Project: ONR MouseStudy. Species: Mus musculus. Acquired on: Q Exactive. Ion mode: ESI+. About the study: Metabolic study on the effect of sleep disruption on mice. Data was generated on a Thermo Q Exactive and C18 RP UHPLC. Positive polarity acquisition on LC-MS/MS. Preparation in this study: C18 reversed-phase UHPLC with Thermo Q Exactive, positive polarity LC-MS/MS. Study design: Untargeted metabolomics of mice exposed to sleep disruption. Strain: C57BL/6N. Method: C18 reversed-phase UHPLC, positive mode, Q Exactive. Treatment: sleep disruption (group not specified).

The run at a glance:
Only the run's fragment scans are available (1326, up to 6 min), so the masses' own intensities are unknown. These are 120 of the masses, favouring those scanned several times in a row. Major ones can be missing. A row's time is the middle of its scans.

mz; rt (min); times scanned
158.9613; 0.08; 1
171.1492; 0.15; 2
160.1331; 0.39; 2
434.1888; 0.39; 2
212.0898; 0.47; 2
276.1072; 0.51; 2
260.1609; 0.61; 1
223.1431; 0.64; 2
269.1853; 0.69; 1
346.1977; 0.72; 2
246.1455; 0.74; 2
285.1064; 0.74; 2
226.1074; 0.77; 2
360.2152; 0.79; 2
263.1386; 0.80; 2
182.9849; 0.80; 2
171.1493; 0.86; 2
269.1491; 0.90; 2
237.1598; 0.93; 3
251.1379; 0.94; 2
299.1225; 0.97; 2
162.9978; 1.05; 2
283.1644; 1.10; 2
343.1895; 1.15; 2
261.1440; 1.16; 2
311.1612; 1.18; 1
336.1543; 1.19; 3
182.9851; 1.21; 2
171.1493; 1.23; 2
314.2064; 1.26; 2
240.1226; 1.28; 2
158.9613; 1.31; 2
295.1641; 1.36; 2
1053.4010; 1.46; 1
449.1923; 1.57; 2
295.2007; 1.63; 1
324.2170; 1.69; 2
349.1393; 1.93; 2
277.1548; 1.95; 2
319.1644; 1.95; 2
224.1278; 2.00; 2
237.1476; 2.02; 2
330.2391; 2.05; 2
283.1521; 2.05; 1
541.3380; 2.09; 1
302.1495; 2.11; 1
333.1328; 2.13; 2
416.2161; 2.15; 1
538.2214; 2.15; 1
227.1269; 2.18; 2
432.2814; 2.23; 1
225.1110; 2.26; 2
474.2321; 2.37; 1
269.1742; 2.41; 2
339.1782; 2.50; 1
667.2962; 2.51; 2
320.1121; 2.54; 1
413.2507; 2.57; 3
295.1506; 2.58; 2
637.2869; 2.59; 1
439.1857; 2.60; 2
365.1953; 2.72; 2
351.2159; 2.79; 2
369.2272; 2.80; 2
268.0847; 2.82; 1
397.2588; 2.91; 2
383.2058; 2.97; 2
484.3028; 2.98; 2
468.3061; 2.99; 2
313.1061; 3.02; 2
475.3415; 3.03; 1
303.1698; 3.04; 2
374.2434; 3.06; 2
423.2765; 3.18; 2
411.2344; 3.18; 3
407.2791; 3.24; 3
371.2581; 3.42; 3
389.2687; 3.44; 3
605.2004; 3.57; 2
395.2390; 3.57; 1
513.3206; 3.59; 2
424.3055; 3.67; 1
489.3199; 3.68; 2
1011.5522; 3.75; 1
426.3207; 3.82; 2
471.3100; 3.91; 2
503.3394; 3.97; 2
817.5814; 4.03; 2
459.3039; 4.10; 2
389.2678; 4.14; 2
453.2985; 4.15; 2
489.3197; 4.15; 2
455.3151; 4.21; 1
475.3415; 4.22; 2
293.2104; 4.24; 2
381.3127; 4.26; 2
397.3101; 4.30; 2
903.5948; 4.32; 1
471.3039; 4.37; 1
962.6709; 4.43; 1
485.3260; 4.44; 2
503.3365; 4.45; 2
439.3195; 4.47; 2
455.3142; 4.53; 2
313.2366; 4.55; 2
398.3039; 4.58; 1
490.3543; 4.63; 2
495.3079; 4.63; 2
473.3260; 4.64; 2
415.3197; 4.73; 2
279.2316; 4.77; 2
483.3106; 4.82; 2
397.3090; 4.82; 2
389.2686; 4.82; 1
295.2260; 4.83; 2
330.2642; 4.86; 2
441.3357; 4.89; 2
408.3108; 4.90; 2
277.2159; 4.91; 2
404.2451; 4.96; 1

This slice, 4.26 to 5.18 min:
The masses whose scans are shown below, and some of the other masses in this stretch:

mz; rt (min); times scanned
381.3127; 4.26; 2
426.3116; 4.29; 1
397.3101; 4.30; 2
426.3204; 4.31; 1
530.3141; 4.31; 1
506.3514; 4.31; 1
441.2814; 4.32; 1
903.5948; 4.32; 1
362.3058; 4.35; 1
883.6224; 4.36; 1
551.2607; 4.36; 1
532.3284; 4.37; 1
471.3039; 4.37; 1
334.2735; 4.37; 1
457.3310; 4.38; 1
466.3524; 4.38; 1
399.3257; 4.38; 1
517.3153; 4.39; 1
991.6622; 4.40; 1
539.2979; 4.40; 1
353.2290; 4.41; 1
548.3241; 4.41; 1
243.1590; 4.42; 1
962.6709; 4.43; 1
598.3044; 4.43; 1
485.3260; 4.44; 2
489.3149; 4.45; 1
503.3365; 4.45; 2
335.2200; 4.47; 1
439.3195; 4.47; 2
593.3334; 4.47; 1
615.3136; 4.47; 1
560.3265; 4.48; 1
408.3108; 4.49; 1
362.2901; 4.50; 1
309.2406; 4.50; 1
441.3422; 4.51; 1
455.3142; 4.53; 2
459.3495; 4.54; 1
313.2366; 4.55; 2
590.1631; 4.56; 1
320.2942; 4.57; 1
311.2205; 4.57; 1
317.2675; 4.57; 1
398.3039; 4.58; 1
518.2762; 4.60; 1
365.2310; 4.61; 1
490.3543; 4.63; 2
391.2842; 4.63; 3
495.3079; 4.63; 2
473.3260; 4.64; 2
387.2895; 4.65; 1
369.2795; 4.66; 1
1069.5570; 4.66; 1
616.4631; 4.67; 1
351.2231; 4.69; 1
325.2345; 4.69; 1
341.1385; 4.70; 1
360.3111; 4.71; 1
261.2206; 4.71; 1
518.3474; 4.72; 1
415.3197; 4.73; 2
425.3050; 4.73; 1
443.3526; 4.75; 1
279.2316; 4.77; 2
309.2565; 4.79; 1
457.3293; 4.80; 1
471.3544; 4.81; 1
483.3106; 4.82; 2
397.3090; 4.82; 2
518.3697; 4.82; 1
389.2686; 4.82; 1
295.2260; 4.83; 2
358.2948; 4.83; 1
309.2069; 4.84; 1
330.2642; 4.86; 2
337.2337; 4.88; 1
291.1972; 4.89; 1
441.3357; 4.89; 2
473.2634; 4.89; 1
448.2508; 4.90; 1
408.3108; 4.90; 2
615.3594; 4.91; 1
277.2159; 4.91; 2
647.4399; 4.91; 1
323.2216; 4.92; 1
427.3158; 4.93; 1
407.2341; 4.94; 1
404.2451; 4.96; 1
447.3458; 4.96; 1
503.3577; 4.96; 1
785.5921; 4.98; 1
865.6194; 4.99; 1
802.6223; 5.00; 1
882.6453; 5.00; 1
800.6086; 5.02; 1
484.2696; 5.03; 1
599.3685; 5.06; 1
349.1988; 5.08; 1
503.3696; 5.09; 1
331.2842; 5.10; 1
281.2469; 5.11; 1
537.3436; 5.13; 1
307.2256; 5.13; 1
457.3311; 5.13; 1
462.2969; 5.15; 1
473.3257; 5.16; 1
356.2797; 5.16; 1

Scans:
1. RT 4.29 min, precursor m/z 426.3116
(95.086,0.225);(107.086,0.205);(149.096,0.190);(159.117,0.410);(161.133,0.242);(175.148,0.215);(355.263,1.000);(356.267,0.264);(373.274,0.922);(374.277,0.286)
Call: Tentative formulas, best first: C26H40N3O2+ 0.23. Small ions: 161.133 C12H17+, 159.117 C12H15+, 149.096 C10H13O+, 107.086 C8H11+, 95.086 C7H11+.

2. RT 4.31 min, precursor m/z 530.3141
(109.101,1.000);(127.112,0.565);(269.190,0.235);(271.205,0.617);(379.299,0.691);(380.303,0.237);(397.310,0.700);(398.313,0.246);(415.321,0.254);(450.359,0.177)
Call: Tentative composition C27H48NO7S+. This ion alone may not settle the call.
Fragment ions:
- m/z 109.101 C8H13+
- m/z 127.112 C8H15O+
- m/z 269.190 C19H25O+
- m/z 271.205 C19H27O+
- m/z 450.359 C27H48NO4+ (SO3 lost)

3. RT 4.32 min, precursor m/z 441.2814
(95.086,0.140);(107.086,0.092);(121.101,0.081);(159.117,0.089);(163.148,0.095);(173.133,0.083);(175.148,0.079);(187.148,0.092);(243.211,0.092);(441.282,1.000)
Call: Small ions: 173.133 C13H17+, 163.148 C12H19+, 159.117 C12H15+, 107.086 C8H11+, 95.086 C7H11+.

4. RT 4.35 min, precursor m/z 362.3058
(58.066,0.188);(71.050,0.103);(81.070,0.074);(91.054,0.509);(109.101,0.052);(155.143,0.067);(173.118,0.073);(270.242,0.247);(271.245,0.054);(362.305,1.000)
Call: Tentative composition C23H40NO2+. A better scan would help confirm this.
Fragment ions:
- m/z 58.066 C3H8N+
- m/z 71.050 C4H7O+
- m/z 81.070 C6H9+
- m/z 91.054 C7H7+
- m/z 109.101 C8H13+
- m/z 155.143 C10H19O+
- m/z 270.242 C16H32NO2+ (C7H8 lost)
- m/z 362.305 C23H40NO2+ precursor

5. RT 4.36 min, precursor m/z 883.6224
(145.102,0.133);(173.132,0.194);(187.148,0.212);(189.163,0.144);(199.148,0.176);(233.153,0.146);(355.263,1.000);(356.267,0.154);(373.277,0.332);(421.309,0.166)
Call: Tentatively the lipid CAR 17:2;O2 (C24H43NO6, [2M+H]+). This ion alone may not settle the call.
Fragment ions:
- m/z 145.102 C11H13+
- m/z 173.132 C13H17+
- m/z 187.148 C14H19+
- m/z 189.163 C14H21+
- m/z 199.148 C15H19+
- m/z 233.153 C15H21O2+
- m/z 355.263 C24H35O2+
- m/z 373.277 C27H35N+•
- m/z 421.309 C29H41O2+

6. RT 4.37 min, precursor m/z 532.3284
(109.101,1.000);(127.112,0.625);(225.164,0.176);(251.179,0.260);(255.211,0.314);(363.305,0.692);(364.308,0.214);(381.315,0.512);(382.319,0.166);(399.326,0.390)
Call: Tentative composition C27H50NO7S+.
Fragment ions:
- m/z 109.101 C8H13+
- m/z 127.112 C8H15O+
- m/z 225.164 C17H21+
- m/z 251.179 C19H23+
- m/z 255.211 C19H27+

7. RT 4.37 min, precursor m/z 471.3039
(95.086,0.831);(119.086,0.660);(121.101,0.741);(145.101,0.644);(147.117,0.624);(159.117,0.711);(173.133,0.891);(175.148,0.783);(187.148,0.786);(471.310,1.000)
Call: Tentative formulas, best first: C36H39+ 0.61; C24H43N2O7+ 0.23; C28H43N2O2S+ 0.11. Assuming C36H39+: assigned product ions: 187.148 C14H19+, 175.148 C13H19+, 173.133 C13H17+, 159.117 C12H15+, 147.117 C11H15+, 145.101 C11H13+, 119.086 C9H11+, 95.086 C7H11+.

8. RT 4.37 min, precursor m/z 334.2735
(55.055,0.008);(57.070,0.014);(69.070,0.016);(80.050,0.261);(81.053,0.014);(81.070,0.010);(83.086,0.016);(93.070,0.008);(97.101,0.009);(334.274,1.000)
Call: Likely 16-pyridin-1-ium-1-ylhexadecanoic acid, O=C(O)CCCCCCCCCCCCCCC[n+]1ccccc1 or a close isomer (C21H36NO2, [M]+).
Fragment ions:
- m/z 57.070 C4H9+
- m/z 69.070 C5H9+
- m/z 80.050 C5H6N+
- m/z 83.086 C6H11+
- m/z 334.274 C21H36NO2+ precursor

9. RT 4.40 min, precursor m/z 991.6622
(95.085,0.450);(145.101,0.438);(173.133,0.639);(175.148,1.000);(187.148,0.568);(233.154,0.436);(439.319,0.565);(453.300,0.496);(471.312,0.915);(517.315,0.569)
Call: Small ions: 173.133 C13H17+, 145.101 C11H13+, 95.085 C7H11+.

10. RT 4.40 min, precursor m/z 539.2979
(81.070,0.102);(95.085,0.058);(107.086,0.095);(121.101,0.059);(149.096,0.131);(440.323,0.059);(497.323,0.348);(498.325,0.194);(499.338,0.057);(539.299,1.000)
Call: Tentative composition C30H44NaO7+. A better scan would help confirm this.

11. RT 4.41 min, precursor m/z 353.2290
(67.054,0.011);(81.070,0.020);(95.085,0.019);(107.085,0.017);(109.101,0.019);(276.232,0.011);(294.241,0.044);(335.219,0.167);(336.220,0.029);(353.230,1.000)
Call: Tentatively the lipid FA 18:1;O3 (C18H34O5, [M+Na]+). A better scan would help confirm this.
Fragment ions:
- m/z 67.054 C5H7+
- m/z 81.070 C6H9+
- m/z 95.085 C7H11+
- m/z 107.085 C8H11+
- m/z 109.101 C8H13+
- m/z 335.219 C18H32NaO4+ (H2O lost)
- m/z 353.230 C18H34NaO5+ precursor

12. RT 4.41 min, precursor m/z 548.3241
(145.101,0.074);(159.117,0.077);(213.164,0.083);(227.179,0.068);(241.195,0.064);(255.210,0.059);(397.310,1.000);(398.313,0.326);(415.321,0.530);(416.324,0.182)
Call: C27H50NO8S+; most likely C27H46O8S as [M+NH4]+. No structure assigned.

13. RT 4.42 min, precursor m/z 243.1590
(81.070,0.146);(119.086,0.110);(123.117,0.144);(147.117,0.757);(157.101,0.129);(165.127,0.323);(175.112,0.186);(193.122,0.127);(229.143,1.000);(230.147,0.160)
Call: Tentatively the lipid FA 12:2;O2 methyl ester (C13H22O4, [M+H]+).
Fragment ions:
- m/z 81.070 C6H9+ (C7H14O4 lost)
- m/z 119.086 C9H11+
- m/z 123.117 C9H15+ (C4H8O4 lost)
- m/z 147.117 C11H15+
- m/z 157.101 C12H13+
- m/z 165.127 C11H17O+ (C2H6O3 lost)
- m/z 175.112 C12H15O+
- m/z 193.122 C12H17O2+
- m/z 229.143 C12H21O4+ (CH2 lost)

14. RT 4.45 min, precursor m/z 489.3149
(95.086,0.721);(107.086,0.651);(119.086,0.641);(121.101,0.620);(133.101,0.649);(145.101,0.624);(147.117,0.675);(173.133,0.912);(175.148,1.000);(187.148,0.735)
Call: Tentative formulas, best first: C36H41O+ 0.37; C28H45N2O3S+ 0.09. Small ions: 173.133 C13H17+, 147.117 C11H15+, 145.101 C11H13+, 133.101 C10H13+, 119.086 C9H11+, 107.086 C8H11+, 95.086 C7H11+.

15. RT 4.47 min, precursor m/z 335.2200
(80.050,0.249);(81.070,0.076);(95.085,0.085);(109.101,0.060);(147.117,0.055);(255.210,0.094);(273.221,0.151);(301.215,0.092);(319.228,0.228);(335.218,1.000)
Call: Small ions: 147.117 C11H15+, 109.101 C8H13+, 95.085 C7H11+, 81.070 C6H9+, 80.050 C5H6N+.

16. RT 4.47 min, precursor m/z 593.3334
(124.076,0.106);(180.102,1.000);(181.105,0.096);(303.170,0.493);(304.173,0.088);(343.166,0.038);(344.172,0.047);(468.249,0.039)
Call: Tentatively Urobilinogen, CCC1=C(C)C(Cc2[nH]c(Cc3[nH]c(CC4NC(=O)C(C)=C4CC)c(C)c3CCC(=O)O)c(CCC(=O)O)c2C)NC1=O (C33H44N4O6, [M+H]+). Class: Tetrapyrroles and derivatives.
Chance of each structure for C33H44N4O6 [M+H]+:
- Urobilinogen, CCC1=C(C)C(Cc2[nH]c(Cc3[nH]c(CC4NC(=O)C(C)=C4CC)c(C)c3CCC(=O)O)c(CCC(=O)O)c2C)NC1=O (0.65)
- CCC1=C(C)C(Cc2[nH]c(Cc3[nH]c(CC4NC(=O)C(CC)=C4C)c(C)c3CCC(=O)O)c(CCC(=O)O)c2C)NC1=O (0.06)
- other (0.29)
Fragment ions:
- m/z 124.076 C7H10NO+
- m/z 180.102 C10H14NO2+
- m/z 303.170 C17H23N2O3+

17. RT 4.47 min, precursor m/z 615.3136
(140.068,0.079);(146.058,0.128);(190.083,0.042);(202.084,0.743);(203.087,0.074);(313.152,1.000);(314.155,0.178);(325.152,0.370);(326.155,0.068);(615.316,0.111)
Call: Appears at about the same time as scan 16, and together they fit one molecule, C33H44N4O6, as [M+H]+ there and [M+Na]+ here. [M+Na]+ of C33H44N4O6, probably Urobilinogen, CCC1=C(C)C(Cc2[nH]c(Cc3[nH]c(CC4NC(=O)C(C)=C4CC)c(C)c3CCC(=O)O)c(CCC(=O)O)c2C)NC1=O. Class: Tetrapyrroles and derivatives.
Chance of each structure for C33H44N4O6 [M+Na]+:
- Urobilinogen, CCC1=C(C)C(Cc2[nH]c(Cc3[nH]c(CC4NC(=O)C(C)=C4CC)c(C)c3CCC(=O)O)c(CCC(=O)O)c2C)NC1=O (0.73)
- CCC1=C(C)C(Cc2[nH]c(Cc3[nH]c(CC4NC(=O)C(CC)=C4C)c(C)c3CCC(=O)O)c(CCC(=O)O)c2C)NC1=O (0.08)
- other (0.19)
Fragment ions:
- m/z 140.068 C5H11NNaO2+
- m/z 146.058 C7H9NNaO+
- m/z 202.084 C10H13NNaO2+
- m/z 615.316 C33H44N4NaO6+ precursor

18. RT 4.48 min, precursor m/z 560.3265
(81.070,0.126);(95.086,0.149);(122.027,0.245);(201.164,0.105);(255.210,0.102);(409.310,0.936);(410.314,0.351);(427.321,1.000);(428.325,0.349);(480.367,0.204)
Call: Tentative composition C28H50NO8S+.

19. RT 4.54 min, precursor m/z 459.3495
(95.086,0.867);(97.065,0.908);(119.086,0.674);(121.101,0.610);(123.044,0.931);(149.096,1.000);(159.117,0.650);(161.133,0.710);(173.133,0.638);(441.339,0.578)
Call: Tentative formulas, best first: C26H51O4S+ 0.68. The first would be C26H50O4S as [M+H]+. Assuming C26H51O4S+: assigned product ions: 441.339 C26H49O3S+, 173.133 C13H17+, 161.133 C12H17+, 159.117 C12H15+, 149.096 C10H13O+, 123.044 C7H7O2+, 119.086 C9H11+, 97.065 C6H9O+, 95.086 C7H11+. Precursor loses H2O to 441.339.

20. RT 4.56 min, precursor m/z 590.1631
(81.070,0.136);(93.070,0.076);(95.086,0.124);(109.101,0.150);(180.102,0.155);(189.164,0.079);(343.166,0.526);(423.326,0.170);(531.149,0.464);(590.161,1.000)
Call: Small ions: 109.101 C8H13+, 95.086 C7H11+, 93.070 C7H9+, 81.070 C6H9+.

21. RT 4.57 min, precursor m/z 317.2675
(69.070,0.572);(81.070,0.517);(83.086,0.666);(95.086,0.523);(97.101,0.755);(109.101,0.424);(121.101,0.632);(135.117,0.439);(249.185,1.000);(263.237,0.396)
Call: Tentative composition C18H37O4+. This ion alone may not settle the call.
Fragment ions:
- m/z 69.070 C5H9+
- m/z 81.070 C6H9+
- m/z 83.086 C6H11+
- m/z 95.086 C7H11+
- m/z 97.101 C7H13+
- m/z 109.101 C8H13+
- m/z 135.117 C10H15+
- m/z 263.237 C18H31O+ (3 H2O lost)

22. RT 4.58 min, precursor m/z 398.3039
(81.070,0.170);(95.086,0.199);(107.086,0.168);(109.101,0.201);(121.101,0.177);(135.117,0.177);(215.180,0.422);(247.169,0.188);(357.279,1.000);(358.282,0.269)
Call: Tentative composition C26H40NO2+.
Chance of each structure for C26H43NO4 [M+H-2H2O]+:
- CC(=O)NC1CC2CC(O)CCC2(C)C2CCC3(C)C(C(C)CCC(=O)O)CCC3C12 (0.10)
- CC(=O)NC1CCC2(C)C(C1)CC(O)C1C2CCC2(C)C(C(C)CCC(=O)O)CCC12 (in silico) (0.07)
- other (0.83)
Fragment ions:
- m/z 81.070 C6H9+
- m/z 95.086 C7H11+
- m/z 107.086 C8H11+
- m/z 109.101 C8H13+
- m/z 135.117 C10H15+
- m/z 215.180 C16H23+ (C10H17NO2 lost)
- m/z 247.169 C16H23O2+ (C10H17N lost)
- m/z 357.279 C24H37O2+ (C2H3N lost)

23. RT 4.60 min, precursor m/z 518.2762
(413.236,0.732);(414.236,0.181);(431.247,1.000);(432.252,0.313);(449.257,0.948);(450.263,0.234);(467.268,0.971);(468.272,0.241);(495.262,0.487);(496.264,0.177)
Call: Unknown.

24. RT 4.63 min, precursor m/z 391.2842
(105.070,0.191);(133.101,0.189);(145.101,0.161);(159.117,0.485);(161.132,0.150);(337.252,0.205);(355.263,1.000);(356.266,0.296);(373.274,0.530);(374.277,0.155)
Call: Likely cholic acid, CC(CCC(=O)O)C1CCC2C3C(O)CC4CC(O)CCC4(C)C3CC(O)C12C or a close isomer (C24H40O5, [M+H-H2O]+). Class: Steroids and steroid derivatives.
Chance of each structure:
- cholic acid, CC(CCC(=O)O)C1CCC2C3C(O)CC4CC(O)CCC4(C)C3CC(O)C12C as [M+H-H2O]+ (0.35)
- CC(CCC(=O)O)C1CCC2C3CCC4CC(O)CCC4(C)C34OC4CC12C as [M+H]+ (0.04)
- 3beta-Hydroxy-11-oxo-5beta-cholan-24-oic Acid, CC(CCC(=O)O)C1CCC2C3CCC4CC(O)CCC4(C)C3C(=O)CC12C as [M+H]+ (0.04)
- CC(CCC(=O)O)C1CCC2C3C(O)CC4CC(O)CCC4(C)C3C(O)CC12C as [M+H-H2O]+ (0.04)
- 3alpha,12alpha,15alpha-Trihydroxy-5beta-cholan-24-oic Acid, CC(CCC(=O)O)C1CC(O)C2C3CCC4CC(O)CCC4(C)C3CC(O)C12C as [M+H-H2O]+ (0.04)
- other (0.49)
Fragment ions:
- m/z 105.070 C8H9+
- m/z 133.101 C10H13+
- m/z 145.101 C11H13+
- m/z 159.117 C12H15+
- m/z 161.132 C12H17+
- m/z 337.252 C24H33O+ (3 H2O lost)
- m/z 355.263 C24H35O2+ (2 H2O lost)
- m/z 373.274 C24H37O3+ (H2O lost)

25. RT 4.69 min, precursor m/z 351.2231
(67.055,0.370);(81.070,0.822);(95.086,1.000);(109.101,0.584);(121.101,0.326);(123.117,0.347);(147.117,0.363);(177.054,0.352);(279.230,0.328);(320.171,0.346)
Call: Tentative formulas, best first: C14H31N4O6+ 0.16. Small ions: 147.117 C11H15+, 123.117 C9H15+, 109.101 C8H13+, 95.086 C7H11+, 81.070 C6H9+, 67.055 C5H7+.

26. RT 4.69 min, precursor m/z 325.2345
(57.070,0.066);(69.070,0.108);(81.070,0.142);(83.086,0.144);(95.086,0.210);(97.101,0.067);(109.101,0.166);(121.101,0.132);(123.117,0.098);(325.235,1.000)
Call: Tentative composition C17H34NaO4+.
Fragment ions:
- m/z 57.070 C4H9+
- m/z 69.070 C5H9+
- m/z 81.070 C6H9+
- m/z 83.086 C6H11+
- m/z 95.086 C7H11+
- m/z 97.101 C7H13+
- m/z 109.101 C8H13+
- m/z 123.117 C9H15+
- m/z 325.235 C17H34NaO4+ precursor

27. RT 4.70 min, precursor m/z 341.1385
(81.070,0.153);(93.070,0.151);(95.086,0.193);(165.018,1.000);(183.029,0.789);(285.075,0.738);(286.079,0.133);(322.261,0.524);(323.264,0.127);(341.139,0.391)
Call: Likely 8-Prenylnaringenin, CC(C)=CCc1c(O)cc(O)c2c1OC(c1ccc(O)cc1)CC2=O or a close isomer (C20H20O5, [M+H]+). Class: Flavonoids.
Chance of each structure:
- 8-Prenylnaringenin, CC(C)=CCc1c(O)cc(O)c2c1OC(c1ccc(O)cc1)CC2=O as [M+H]+ (0.35)
- 6-Prenylnaringenin, CC(C)=CCc1c(O)cc2c(c1O)C(=O)CC(c1ccc(O)cc1)O2 as [M+H]+ (0.34)
- Desmethylxanthohumol, CC(C)=CCc1c(O)cc(O)c(C(=O)C=Cc2ccc(O)cc2)c1O as [M+H]+ (0.12)
- CC(C)(O)CCc1c(O)cc(O)c2c1OC(c1ccc(O)cc1)CC2=O as [M+H-H2O]+ (0.03)
- CC(C)=CCc1c(O)cc2c(c1O)C(=O)CC(c1cccc(O)c1)O2 as [M+H]+ (0.03)
- other (0.13)
Fragment ions:
- m/z 81.070 C6H9+
- m/z 93.070 C7H9+
- m/z 95.086 C7H11+
- m/z 165.018 C8H5O4+ (C12H16O lost)
- m/z 183.029 C8H7O5+ (C12H14 lost)
- m/z 285.075 C16H13O5+ (C4H8 lost)
- m/z 341.139 C20H21O5+ precursor

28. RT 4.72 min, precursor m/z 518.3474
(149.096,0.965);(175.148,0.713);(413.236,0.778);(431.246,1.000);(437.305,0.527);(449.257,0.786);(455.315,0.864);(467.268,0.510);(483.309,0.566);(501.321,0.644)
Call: C30H48NO6+; most likely C30H44O6 as [M+NH4]+. No structure assigned.
Fragment ions:
- m/z 149.096 C10H13O+
- m/z 175.148 C13H19+
- m/z 437.305 C29H41O3+
- m/z 455.315 C29H43O4+ (CH5NO2 lost)
- m/z 483.309 C30H43O5+ (H2O + NH3 lost)
- m/z 501.321 C30H45O6+ (NH3 lost)

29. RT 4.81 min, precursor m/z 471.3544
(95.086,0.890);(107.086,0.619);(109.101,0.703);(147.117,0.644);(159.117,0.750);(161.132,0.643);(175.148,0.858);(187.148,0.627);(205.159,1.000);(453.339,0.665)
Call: Tentative composition C22H52N2O6P+. This ion alone may not settle the call.
Fragment ions:
- m/z 95.086 C7H11+
- m/z 107.086 C8H11+
- m/z 109.101 C8H13+
- m/z 147.117 C11H15+
- m/z 159.117 C12H15+
- m/z 161.132 C12H17+
- m/z 175.148 C13H19+
- m/z 187.148 C14H19+
- m/z 205.159 C14H21O+

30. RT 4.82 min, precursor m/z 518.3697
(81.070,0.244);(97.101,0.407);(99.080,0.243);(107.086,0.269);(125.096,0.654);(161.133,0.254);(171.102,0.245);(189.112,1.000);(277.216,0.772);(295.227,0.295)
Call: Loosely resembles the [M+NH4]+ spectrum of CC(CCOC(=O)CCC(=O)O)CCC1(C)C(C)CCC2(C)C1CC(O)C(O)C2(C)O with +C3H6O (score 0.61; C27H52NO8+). Tentative formulas, best first: C27H52NO8+ 0.44. Small ions: 171.102 C9H15O3+, 161.133 C12H17+, 125.096 C8H13O+, 107.086 C8H11+, 99.080 C6H11O+, 97.101 C7H13+, 81.070 C6H9+.

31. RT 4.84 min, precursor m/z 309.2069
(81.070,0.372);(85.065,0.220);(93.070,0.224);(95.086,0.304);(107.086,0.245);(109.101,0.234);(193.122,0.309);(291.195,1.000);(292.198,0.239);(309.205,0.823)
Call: Tentatively the lipid FA 18:4;O2 (C18H28O4, [M+H]+).
Fragment ions:
- m/z 81.070 C6H9+
- m/z 85.065 C5H9O+
- m/z 93.070 C7H9+
- m/z 95.086 C7H11+
- m/z 107.086 C8H11+
- m/z 109.101 C8H13+
- m/z 193.122 C12H17O2+ (C6H12O2 lost)
- m/z 291.195 C18H27O3+ (H2O lost)
- m/z 309.205 C18H29O4+ precursor

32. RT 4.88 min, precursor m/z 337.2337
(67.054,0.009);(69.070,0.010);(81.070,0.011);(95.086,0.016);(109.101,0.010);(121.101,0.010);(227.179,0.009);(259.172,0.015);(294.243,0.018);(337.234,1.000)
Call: C18H34NaO4+; most likely C18H34O4 as [M+Na]+. No structure assigned. A better scan would help confirm this.
Fragment ions:
- m/z 67.054 C5H7+
- m/z 69.070 C5H9+
- m/z 81.070 C6H9+
- m/z 95.086 C7H11+
- m/z 109.101 C8H13+
- m/z 227.179 C17H23+
- m/z 337.234 C18H34NaO4+ precursor

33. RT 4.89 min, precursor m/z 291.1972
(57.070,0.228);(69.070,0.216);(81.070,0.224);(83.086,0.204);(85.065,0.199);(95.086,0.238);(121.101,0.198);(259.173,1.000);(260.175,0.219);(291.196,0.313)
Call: Appears at about the same time as scan 31, and the two masses fit one molecule, C18H28O4, as [M+H]+ there and [M+H-H2O]+ here. Without that clue: Tentative formulas, best first: C15H31O3S+ 0.17. Small ions: 95.086 C7H11+, 85.065 C5H9O+, 83.086 C6H11+, 81.070 C6H9+, 69.070 C5H9+, 57.070 C4H9+.

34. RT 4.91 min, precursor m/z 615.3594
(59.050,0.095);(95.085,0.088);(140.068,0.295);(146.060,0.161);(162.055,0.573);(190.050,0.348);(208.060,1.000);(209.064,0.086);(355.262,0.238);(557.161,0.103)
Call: Tentative composition C34H51N2O8+. Class: Steroids and steroid derivatives.
Fragment ions:
- m/z 59.050 C3H7O+
- m/z 95.085 C7H11+
- m/z 146.060 C9H8NO+
- m/z 162.055 C9H8NO2+
- m/z 190.050 C10H8NO3+
- m/z 208.060 C10H10NO4+
- m/z 355.262 C24H35O2+

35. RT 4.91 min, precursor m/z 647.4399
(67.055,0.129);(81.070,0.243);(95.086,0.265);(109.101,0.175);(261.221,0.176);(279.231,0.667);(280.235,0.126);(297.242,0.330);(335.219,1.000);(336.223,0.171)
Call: Small ions: 109.101 C8H13+, 95.086 C7H11+, 81.070 C6H9+, 67.055 C5H7+.

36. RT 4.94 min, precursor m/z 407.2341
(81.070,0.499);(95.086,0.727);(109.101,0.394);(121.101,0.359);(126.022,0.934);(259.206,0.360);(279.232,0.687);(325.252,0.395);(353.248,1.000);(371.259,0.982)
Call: Precursor loses HCl to 371.259. Small ions: 109.101 C8H13+, 95.086 C7H11+, 81.070 C6H9+.

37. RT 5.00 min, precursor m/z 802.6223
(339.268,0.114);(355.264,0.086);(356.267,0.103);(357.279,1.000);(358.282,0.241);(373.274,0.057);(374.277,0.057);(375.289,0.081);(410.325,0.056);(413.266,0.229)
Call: Tentative composition C48H84NO8+. This ion alone may not settle the call.
Fragment ions:
- m/z 339.268 C24H35O+
- m/z 355.264 C24H35O2+
- m/z 357.279 C24H37O2+
- m/z 373.274 C24H37O3+
- m/z 375.289 C24H39O3+
- m/z 410.325 C24H44NO4+
- m/z 413.266 C26H37O4+

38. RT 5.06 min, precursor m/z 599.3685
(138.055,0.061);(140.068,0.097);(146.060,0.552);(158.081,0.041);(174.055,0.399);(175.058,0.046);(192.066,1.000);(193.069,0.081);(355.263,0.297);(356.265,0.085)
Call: Tentative composition C34H51N2O7+.
Chance of each structure for C34H47NO7 [M+NH4]+:
- CC(CCC(=O)O)C1CCC2C3C(O)CC4CC(OC(=O)CC5C(=O)Nc6ccccc65)CCC4(C)C3CC(O)C12C (in silico) (0.17)
- other (0.83)
Fragment ions:
- m/z 138.055 C7H8NO2+
- m/z 146.060 C9H8NO+
- m/z 158.081 C7H12NO3+
- m/z 174.055 C10H8NO2+
- m/z 192.066 C10H10NO3+
- m/z 355.263 C24H35O2+

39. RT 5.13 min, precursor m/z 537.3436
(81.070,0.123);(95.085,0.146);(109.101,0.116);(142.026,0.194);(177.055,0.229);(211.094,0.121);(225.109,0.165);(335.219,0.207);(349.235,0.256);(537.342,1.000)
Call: Small ions: 109.101 C8H13+, 95.085 C7H11+, 81.070 C6H9+.

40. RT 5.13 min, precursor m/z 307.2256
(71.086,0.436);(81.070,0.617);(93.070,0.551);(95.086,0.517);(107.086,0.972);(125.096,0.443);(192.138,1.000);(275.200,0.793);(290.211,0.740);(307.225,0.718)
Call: Ion formula C19H31O3+; adduct and structure open.
Fragment ions:
- m/z 71.086 C5H11+
- m/z 81.070 C6H9+
- m/z 93.070 C7H9+
- m/z 95.086 C7H11+
- m/z 107.086 C8H11+
- m/z 125.096 C8H13O+ (C11H18O2 lost)
- m/z 275.200 C18H27O2+ (CH4O lost)
- m/z 307.225 C19H31O3+ precursor

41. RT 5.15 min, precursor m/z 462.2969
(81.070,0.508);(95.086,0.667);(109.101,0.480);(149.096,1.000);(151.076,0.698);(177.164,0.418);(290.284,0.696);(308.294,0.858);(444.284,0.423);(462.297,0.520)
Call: Tentative formulas, best first: C25H40N3O5+ 0.50. Small ions: 149.096 C10H13O+, 109.101 C8H13+, 95.086 C7H11+, 81.070 C6H9+.

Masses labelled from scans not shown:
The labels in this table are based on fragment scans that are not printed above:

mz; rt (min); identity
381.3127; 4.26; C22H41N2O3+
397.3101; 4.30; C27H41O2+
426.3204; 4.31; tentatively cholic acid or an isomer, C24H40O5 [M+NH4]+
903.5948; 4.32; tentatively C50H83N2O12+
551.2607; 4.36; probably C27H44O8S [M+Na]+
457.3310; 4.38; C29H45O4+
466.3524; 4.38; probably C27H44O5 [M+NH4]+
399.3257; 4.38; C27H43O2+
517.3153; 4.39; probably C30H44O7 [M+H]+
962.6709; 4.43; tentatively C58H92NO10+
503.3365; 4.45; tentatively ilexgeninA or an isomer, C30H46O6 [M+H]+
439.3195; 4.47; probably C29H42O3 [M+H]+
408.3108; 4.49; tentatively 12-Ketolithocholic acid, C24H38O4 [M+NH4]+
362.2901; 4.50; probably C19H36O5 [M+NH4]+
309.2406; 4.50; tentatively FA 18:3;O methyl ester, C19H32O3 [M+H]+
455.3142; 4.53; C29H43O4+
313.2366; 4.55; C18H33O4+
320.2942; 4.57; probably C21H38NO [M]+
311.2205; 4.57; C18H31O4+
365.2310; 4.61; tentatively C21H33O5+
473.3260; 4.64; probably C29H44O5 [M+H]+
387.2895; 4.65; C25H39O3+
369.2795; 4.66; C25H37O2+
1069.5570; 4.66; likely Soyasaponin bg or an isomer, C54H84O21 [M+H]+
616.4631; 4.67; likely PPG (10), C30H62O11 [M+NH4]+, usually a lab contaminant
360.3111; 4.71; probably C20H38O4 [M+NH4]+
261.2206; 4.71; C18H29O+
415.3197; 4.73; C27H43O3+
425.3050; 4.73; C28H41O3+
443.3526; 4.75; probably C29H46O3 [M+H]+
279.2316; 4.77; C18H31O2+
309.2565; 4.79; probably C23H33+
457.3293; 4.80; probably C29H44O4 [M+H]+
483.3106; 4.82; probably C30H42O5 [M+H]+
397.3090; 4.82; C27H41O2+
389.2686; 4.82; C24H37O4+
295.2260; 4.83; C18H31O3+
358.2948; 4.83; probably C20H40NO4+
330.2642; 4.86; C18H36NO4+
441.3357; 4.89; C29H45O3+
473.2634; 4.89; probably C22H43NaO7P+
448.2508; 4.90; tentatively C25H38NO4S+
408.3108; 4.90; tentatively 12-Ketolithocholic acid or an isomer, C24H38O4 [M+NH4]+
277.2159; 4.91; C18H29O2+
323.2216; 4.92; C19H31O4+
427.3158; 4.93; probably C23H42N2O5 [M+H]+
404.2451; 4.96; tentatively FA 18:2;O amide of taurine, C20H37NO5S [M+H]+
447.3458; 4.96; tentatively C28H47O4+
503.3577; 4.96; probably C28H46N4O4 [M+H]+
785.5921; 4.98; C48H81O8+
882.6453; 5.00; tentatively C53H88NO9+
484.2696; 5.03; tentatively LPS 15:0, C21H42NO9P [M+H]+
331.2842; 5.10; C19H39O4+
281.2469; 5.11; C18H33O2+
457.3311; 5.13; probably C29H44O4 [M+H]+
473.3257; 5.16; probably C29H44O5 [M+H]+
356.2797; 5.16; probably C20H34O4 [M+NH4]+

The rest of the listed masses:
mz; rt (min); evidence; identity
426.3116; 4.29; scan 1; unknown
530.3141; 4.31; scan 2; tentatively C27H48NO7S+
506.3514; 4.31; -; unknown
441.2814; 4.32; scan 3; unknown
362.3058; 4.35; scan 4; tentatively C23H40NO2+
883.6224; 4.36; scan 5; tentatively CAR 17:2;O2, C24H43NO6 [2M+H]+
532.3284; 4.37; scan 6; tentatively C27H50NO7S+
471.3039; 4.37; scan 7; unknown
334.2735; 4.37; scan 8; likely 16-pyridin-1-ium-1-ylhexadecanoic acid or an isomer, C21H36NO2 [M]+
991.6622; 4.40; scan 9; unknown
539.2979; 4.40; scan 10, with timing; probably [M+Na]+ of the molecule that gives 517.3153 (C30H44O7)
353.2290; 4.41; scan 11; tentatively FA 18:1;O3, C18H34O5 [M+Na]+
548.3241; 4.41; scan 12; probably C27H46O8S [M+NH4]+
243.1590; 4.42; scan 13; tentatively FA 12:2;O2 methyl ester, C13H22O4 [M+H]+
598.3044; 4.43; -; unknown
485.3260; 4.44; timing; probably [M+H-H2O]+ of the molecule that gives 503.3365 (tentatively ilexgeninA or an isomer)
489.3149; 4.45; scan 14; unknown
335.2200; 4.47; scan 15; unknown
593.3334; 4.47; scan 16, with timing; probably [M+H]+ of the molecule that gives 615.3136 (likely Urobilinogen)
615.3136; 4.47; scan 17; likely Urobilinogen, C33H44N4O6 [M+Na]+
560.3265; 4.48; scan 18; tentatively C28H50NO8S+
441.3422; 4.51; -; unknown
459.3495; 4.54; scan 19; unknown
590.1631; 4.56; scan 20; unknown
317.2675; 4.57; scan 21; tentatively C18H37O4+
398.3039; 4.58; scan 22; tentatively C26H40NO2+
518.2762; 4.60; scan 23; unknown
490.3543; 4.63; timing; probably [M+NH4]+ of the molecule that gives 473.3260 (C29H44O5)
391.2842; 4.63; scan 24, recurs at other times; likely cholic acid or an isomer, C24H40O5 [M+H-H2O]+ (perhaps background, or a peak's tail)
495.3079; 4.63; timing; probably [M+Na]+ of the molecule that gives 473.3260 (C29H44O5)
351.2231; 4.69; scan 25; unknown
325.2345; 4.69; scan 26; tentatively C17H34NaO4+
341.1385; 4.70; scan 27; likely 8-Prenylnaringenin or an isomer, C20H20O5 [M+H]+
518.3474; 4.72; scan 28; probably C30H44O6 [M+NH4]+
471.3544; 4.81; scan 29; tentatively C22H52N2O6P+
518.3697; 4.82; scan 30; unknown
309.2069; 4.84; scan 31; tentatively FA 18:4;O2, C18H28O4 [M+H]+
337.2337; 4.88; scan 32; probably C18H34O4 [M+Na]+
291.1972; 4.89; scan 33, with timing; probably [M+H-H2O]+ of the molecule that gives 309.2069 (tentatively FA 18:4;O2)
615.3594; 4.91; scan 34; tentatively C34H51N2O8+
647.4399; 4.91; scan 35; unknown
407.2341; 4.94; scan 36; unknown
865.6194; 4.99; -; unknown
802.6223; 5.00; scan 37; tentatively C48H84NO8+
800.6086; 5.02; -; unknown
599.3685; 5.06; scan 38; tentatively C34H51N2O7+
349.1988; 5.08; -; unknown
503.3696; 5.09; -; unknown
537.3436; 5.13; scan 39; unknown
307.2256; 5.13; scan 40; C19H31O3+
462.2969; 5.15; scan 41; unknown

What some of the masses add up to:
- At 4.39 min, 2 masses probably come from one molecule, C30H44O7: 517.3153 [M+H]+ and 539.2979 [M+Na]+.
- At 4.45 min, 2 masses probably come from one molecule, tentatively ilexgeninA or an isomer (C30H46O6): 503.3365 [M+H]+ and 485.3260 [M+H-H2O]+.
- At 4.47 min, 2 masses probably come from one molecule, likely Urobilinogen (C33H44N4O6): 615.3136 [M+Na]+ and 593.3334 [M+H]+.
- At 4.64 min, 3 masses probably come from one molecule, C29H44O5: 473.3260 [M+H]+, 495.3079 [M+Na]+ and 490.3543 [M+NH4]+.
- At 4.84 min, 2 masses probably come from one molecule, tentatively FA 18:4;O2 (C18H28O4): 309.2069 [M+H]+ and 291.1972 [M+H-H2O]+.